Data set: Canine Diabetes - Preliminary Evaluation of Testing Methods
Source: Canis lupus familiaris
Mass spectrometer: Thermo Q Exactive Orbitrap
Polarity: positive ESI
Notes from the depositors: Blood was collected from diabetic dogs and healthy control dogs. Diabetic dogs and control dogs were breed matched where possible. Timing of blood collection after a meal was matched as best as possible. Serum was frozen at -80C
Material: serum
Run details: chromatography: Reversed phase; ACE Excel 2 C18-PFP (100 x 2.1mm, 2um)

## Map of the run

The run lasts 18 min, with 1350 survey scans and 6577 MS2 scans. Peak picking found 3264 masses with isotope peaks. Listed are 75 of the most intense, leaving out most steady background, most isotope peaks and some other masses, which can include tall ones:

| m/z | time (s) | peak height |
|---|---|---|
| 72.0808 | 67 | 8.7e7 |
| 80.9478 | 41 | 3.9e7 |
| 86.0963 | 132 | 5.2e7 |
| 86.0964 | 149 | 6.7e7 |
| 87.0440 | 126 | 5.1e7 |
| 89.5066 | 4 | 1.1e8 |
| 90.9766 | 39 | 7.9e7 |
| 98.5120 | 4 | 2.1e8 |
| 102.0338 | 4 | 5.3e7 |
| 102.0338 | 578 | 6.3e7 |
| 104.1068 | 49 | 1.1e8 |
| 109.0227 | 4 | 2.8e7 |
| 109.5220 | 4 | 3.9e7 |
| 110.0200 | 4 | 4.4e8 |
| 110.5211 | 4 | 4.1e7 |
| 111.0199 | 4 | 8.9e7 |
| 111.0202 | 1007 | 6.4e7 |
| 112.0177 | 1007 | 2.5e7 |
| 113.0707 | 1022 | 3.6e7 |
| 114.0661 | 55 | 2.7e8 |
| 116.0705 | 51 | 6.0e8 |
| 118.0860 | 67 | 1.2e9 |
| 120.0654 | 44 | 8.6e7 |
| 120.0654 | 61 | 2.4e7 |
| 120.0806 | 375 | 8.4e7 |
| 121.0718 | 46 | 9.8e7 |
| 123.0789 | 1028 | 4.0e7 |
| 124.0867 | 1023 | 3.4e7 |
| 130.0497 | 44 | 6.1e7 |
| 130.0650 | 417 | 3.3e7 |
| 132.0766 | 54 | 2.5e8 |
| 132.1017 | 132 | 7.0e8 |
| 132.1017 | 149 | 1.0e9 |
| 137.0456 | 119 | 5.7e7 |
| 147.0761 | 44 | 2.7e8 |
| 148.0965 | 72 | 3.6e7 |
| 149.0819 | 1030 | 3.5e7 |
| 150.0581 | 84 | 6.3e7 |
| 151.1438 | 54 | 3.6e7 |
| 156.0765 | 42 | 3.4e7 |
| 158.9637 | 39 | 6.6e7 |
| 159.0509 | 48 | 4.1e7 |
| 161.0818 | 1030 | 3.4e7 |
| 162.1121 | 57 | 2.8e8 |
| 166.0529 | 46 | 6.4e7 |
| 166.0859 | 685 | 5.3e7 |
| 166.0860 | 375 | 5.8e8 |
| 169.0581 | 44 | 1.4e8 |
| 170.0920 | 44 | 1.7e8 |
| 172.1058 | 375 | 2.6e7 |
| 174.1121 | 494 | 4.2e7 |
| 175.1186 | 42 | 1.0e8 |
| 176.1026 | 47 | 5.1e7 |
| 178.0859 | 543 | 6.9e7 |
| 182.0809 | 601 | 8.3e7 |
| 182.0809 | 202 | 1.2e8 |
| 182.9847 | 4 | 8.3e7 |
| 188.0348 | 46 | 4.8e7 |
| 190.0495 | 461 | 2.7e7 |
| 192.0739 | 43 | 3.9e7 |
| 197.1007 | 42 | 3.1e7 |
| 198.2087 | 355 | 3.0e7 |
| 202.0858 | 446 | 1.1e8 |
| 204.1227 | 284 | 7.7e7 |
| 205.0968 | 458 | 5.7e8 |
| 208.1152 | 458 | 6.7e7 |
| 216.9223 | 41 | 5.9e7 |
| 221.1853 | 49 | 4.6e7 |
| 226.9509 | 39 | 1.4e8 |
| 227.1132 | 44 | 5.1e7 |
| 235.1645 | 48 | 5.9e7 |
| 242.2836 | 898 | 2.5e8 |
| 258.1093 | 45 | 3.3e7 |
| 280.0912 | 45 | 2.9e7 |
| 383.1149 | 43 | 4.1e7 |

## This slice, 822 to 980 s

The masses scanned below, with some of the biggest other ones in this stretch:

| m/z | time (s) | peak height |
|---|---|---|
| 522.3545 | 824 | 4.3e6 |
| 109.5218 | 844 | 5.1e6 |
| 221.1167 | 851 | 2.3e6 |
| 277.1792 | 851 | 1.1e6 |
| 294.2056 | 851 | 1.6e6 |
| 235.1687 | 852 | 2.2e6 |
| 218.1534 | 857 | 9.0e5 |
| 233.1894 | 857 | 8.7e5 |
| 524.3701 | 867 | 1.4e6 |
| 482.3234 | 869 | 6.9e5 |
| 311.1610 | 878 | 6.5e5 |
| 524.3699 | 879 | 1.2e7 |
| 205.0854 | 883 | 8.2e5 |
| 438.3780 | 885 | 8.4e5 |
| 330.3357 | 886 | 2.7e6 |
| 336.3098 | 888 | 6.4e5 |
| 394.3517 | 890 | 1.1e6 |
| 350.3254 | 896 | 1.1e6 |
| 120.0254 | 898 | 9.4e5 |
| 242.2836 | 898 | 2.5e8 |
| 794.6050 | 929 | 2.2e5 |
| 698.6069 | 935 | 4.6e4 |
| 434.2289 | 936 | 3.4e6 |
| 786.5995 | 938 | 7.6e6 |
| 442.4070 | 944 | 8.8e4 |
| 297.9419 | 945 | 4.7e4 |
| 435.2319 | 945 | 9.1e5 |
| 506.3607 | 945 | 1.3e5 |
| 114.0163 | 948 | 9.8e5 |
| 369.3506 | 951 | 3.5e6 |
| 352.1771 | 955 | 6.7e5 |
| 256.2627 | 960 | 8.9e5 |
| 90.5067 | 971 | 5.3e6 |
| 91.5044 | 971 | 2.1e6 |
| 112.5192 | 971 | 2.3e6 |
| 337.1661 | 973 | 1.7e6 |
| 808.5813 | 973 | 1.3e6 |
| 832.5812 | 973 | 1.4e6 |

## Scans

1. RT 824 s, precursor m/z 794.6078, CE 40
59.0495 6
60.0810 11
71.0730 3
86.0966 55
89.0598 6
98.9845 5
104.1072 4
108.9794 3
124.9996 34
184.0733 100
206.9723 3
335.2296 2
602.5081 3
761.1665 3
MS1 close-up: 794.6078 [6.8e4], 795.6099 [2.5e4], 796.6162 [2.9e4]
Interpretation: [M+H]+ of PC O-38:5, C46H84NO7P (rule-based lipid annotation).
Peak assignments: m/z 59.0495 C3H7O+ | m/z 60.0810 C3H10N+ | m/z 86.0966 C5H12N+ | m/z 98.9845 H4O4P+ | m/z 124.9996 C2H6O4P+ | m/z 184.0733 C5H15NO4P+

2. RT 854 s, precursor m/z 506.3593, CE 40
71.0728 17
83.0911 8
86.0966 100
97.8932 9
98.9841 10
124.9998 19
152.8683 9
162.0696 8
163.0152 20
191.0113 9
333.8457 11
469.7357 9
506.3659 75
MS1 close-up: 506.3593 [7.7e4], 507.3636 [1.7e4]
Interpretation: Ranked ion formulas (unconfirmed): C26H53NO6P+, score 0.66. The first would be C26H52NO6P as [M+H]+. If C26H53NO6P+: assigned ions: 163.0152 C5H8O4P+, 124.9998 C2H6O4P+, 98.9841 H4O4P+, 86.0966 C5H12N+. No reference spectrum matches.

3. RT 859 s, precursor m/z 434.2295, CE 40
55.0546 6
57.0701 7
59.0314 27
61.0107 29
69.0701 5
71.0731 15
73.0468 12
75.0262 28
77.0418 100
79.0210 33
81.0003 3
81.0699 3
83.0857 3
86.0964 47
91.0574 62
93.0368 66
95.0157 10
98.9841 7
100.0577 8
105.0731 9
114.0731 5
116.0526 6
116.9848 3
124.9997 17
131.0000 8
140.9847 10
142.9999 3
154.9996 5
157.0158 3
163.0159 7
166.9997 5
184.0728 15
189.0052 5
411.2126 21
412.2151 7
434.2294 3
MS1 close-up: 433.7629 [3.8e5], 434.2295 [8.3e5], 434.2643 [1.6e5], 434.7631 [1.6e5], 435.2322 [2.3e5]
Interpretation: No formula scored well. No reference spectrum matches.

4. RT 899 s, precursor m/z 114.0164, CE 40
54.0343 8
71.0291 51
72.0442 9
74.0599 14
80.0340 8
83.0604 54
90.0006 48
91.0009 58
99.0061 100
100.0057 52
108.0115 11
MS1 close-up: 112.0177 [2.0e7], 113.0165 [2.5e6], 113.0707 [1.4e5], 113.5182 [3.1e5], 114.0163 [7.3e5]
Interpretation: No formula scored well. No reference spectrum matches.

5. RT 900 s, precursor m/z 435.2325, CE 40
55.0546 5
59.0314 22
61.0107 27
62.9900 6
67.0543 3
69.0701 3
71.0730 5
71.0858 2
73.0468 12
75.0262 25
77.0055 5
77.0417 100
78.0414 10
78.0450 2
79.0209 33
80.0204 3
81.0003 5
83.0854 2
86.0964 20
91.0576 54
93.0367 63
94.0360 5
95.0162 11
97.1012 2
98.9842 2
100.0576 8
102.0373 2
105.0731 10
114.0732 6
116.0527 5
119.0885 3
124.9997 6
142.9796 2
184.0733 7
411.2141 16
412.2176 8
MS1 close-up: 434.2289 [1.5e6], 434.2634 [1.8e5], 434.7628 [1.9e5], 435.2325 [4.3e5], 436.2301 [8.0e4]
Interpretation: No formula scored well. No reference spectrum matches.

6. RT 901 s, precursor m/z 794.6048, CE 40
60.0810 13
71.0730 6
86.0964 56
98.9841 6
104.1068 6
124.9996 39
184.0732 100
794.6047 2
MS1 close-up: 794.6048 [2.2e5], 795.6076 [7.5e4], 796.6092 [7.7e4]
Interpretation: Level 3: PC O-38:5 | C46H84NO7P | [M+H]+.
Peak assignments: m/z 60.0810 C3H10N+ | m/z 86.0964 C5H12N+ | m/z 98.9841 H4O4P+ | m/z 104.1068 C5H14NO+ | m/z 124.9996 C2H6O4P+ | m/z 184.0732 C5H15NO4P+ | m/z 794.6047 precursor

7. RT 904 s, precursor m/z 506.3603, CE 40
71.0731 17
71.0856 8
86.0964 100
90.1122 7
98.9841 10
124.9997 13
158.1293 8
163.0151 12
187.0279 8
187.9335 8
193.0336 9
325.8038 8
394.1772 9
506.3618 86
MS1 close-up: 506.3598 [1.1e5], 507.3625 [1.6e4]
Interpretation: Tentative composition C26H53NO6P+.
Peak assignments: m/z 71.0856 C5H11+ | m/z 86.0964 C5H12N+ | m/z 98.9841 H4O4P+ | m/z 124.9997 C2H6O4P+ | m/z 163.0151 C5H8O4P+ | m/z 506.3618 precursor

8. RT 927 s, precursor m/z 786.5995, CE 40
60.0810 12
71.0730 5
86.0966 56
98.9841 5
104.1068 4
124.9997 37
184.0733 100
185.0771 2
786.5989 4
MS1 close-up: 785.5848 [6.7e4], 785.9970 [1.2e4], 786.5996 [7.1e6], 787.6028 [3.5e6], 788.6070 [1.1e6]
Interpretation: Lipid: PC 36:2 (C44H84NO8P, [M+H]+).
Peak assignments: m/z 60.0810 C3H10N+ | m/z 86.0966 C5H12N+ | m/z 98.9841 H4O4P+ | m/z 124.9997 C2H6O4P+ | m/z 184.0733 C5H15NO4P+ | m/z 786.5989 precursor

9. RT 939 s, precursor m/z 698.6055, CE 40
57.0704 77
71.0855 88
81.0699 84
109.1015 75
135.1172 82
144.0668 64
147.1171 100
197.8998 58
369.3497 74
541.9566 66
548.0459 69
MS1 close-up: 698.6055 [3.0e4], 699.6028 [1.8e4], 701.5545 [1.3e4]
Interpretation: Ion C45H80NO4+, likely [M+NH4]+ of C45H76O4; structure open. This scan alone may not settle the call.
Peak assignments: m/z 57.0704 C4H9+ | m/z 71.0855 C5H11+ | m/z 81.0699 C6H9+ | m/z 109.1015 C8H13+ | m/z 135.1172 C10H15+ | m/z 147.1171 C11H15+

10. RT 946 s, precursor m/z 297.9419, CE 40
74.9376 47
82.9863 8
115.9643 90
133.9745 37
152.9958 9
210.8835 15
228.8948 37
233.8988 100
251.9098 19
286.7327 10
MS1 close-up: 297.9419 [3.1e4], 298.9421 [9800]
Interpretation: Reads as inorganic or metal-containing ion.

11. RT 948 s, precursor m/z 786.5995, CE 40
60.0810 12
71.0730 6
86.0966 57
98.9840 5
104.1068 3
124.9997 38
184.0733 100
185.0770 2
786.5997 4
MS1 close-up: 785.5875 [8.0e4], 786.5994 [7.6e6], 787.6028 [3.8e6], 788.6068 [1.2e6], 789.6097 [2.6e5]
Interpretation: [M+H]+ of PC 36:2, C44H84NO8P (rule-based lipid annotation).
Peak assignments: m/z 60.0810 C3H10N+ | m/z 86.0966 C5H12N+ | m/z 98.9840 H4O4P+ | m/z 124.9997 C2H6O4P+ | m/z 184.0733 C5H15NO4P+ | m/z 786.5997 precursor

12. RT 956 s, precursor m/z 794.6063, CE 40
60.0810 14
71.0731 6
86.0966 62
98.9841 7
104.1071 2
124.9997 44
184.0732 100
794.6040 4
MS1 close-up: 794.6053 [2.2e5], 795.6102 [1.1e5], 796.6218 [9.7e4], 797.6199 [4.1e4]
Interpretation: Lipid: PC O-38:5 (C46H84NO7P, [M+H]+).
Peak assignments: m/z 60.0810 C3H10N+ | m/z 86.0966 C5H12N+ | m/z 98.9841 H4O4P+ | m/z 124.9997 C2H6O4P+ | m/z 184.0732 C5H15NO4P+ | m/z 794.6040 precursor

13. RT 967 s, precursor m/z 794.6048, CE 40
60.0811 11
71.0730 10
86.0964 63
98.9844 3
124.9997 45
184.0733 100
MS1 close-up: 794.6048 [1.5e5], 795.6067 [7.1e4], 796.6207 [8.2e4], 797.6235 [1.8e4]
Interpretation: Lipid: PC O-38:5 (C46H84NO7P, [M+H]+).
Peak assignments: m/z 60.0811 C3H10N+ | m/z 86.0964 C5H12N+ | m/z 124.9997 C2H6O4P+ | m/z 184.0733 C5H15NO4P+

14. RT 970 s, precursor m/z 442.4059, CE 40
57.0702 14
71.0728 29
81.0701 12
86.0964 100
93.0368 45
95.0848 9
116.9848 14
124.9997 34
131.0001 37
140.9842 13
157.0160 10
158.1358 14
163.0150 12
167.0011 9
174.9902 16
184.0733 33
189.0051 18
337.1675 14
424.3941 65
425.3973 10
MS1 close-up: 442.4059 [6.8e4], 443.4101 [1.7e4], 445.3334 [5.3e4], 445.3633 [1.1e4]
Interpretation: No formula scored well. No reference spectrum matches.

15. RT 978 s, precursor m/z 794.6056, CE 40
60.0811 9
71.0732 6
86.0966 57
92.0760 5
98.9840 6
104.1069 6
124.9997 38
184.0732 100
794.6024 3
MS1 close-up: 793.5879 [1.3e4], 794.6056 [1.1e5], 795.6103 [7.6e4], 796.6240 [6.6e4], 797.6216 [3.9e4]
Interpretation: [M+H]+ of PC O-38:5, C46H84NO7P (rule-based lipid annotation).
Peak assignments: m/z 60.0811 C3H10N+ | m/z 86.0966 C5H12N+ | m/z 98.9840 H4O4P+ | m/z 104.1069 C5H14NO+ | m/z 124.9997 C2H6O4P+ | m/z 184.0732 C5H15NO4P+ | m/z 794.6024 precursor

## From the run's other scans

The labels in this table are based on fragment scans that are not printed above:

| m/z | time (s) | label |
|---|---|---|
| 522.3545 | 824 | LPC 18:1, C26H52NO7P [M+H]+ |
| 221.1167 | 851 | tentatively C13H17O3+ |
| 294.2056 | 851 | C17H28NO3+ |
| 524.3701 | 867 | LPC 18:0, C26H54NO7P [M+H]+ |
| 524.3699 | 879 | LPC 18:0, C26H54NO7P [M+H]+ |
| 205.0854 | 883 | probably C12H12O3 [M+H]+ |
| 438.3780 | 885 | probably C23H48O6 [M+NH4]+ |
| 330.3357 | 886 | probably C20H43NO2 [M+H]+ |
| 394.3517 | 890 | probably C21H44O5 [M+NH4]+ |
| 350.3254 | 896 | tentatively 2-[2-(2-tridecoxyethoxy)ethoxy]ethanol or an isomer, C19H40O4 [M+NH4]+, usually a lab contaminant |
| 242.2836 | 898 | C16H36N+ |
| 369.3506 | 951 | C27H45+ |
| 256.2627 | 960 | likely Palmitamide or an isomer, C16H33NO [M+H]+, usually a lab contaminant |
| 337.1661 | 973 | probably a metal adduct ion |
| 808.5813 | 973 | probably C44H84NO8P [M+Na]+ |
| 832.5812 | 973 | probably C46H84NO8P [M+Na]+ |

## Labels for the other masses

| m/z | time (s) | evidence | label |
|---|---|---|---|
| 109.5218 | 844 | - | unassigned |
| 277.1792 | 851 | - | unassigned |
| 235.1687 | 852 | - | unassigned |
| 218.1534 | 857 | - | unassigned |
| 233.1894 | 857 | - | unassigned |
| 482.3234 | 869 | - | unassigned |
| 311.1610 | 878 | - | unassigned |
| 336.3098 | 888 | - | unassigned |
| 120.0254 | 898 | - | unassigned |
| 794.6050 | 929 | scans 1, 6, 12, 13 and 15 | PC O-38:5, C46H84NO7P [M+H]+ |
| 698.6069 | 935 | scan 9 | probably C45H76O4 [M+NH4]+ |
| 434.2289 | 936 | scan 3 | unassigned |
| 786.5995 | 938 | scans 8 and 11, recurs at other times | PC 36:2, C44H84NO8P [M+H]+ (perhaps background, or a peak's tail) |
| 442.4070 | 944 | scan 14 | unassigned |
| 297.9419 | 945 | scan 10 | probably an inorganic or metal-containing ion |
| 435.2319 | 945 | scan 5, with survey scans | probably an isotope peak of 434.2289 |
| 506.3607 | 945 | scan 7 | tentatively C26H53NO6P+ |
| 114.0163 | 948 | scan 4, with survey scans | probably an isotope peak of 112.0177 |
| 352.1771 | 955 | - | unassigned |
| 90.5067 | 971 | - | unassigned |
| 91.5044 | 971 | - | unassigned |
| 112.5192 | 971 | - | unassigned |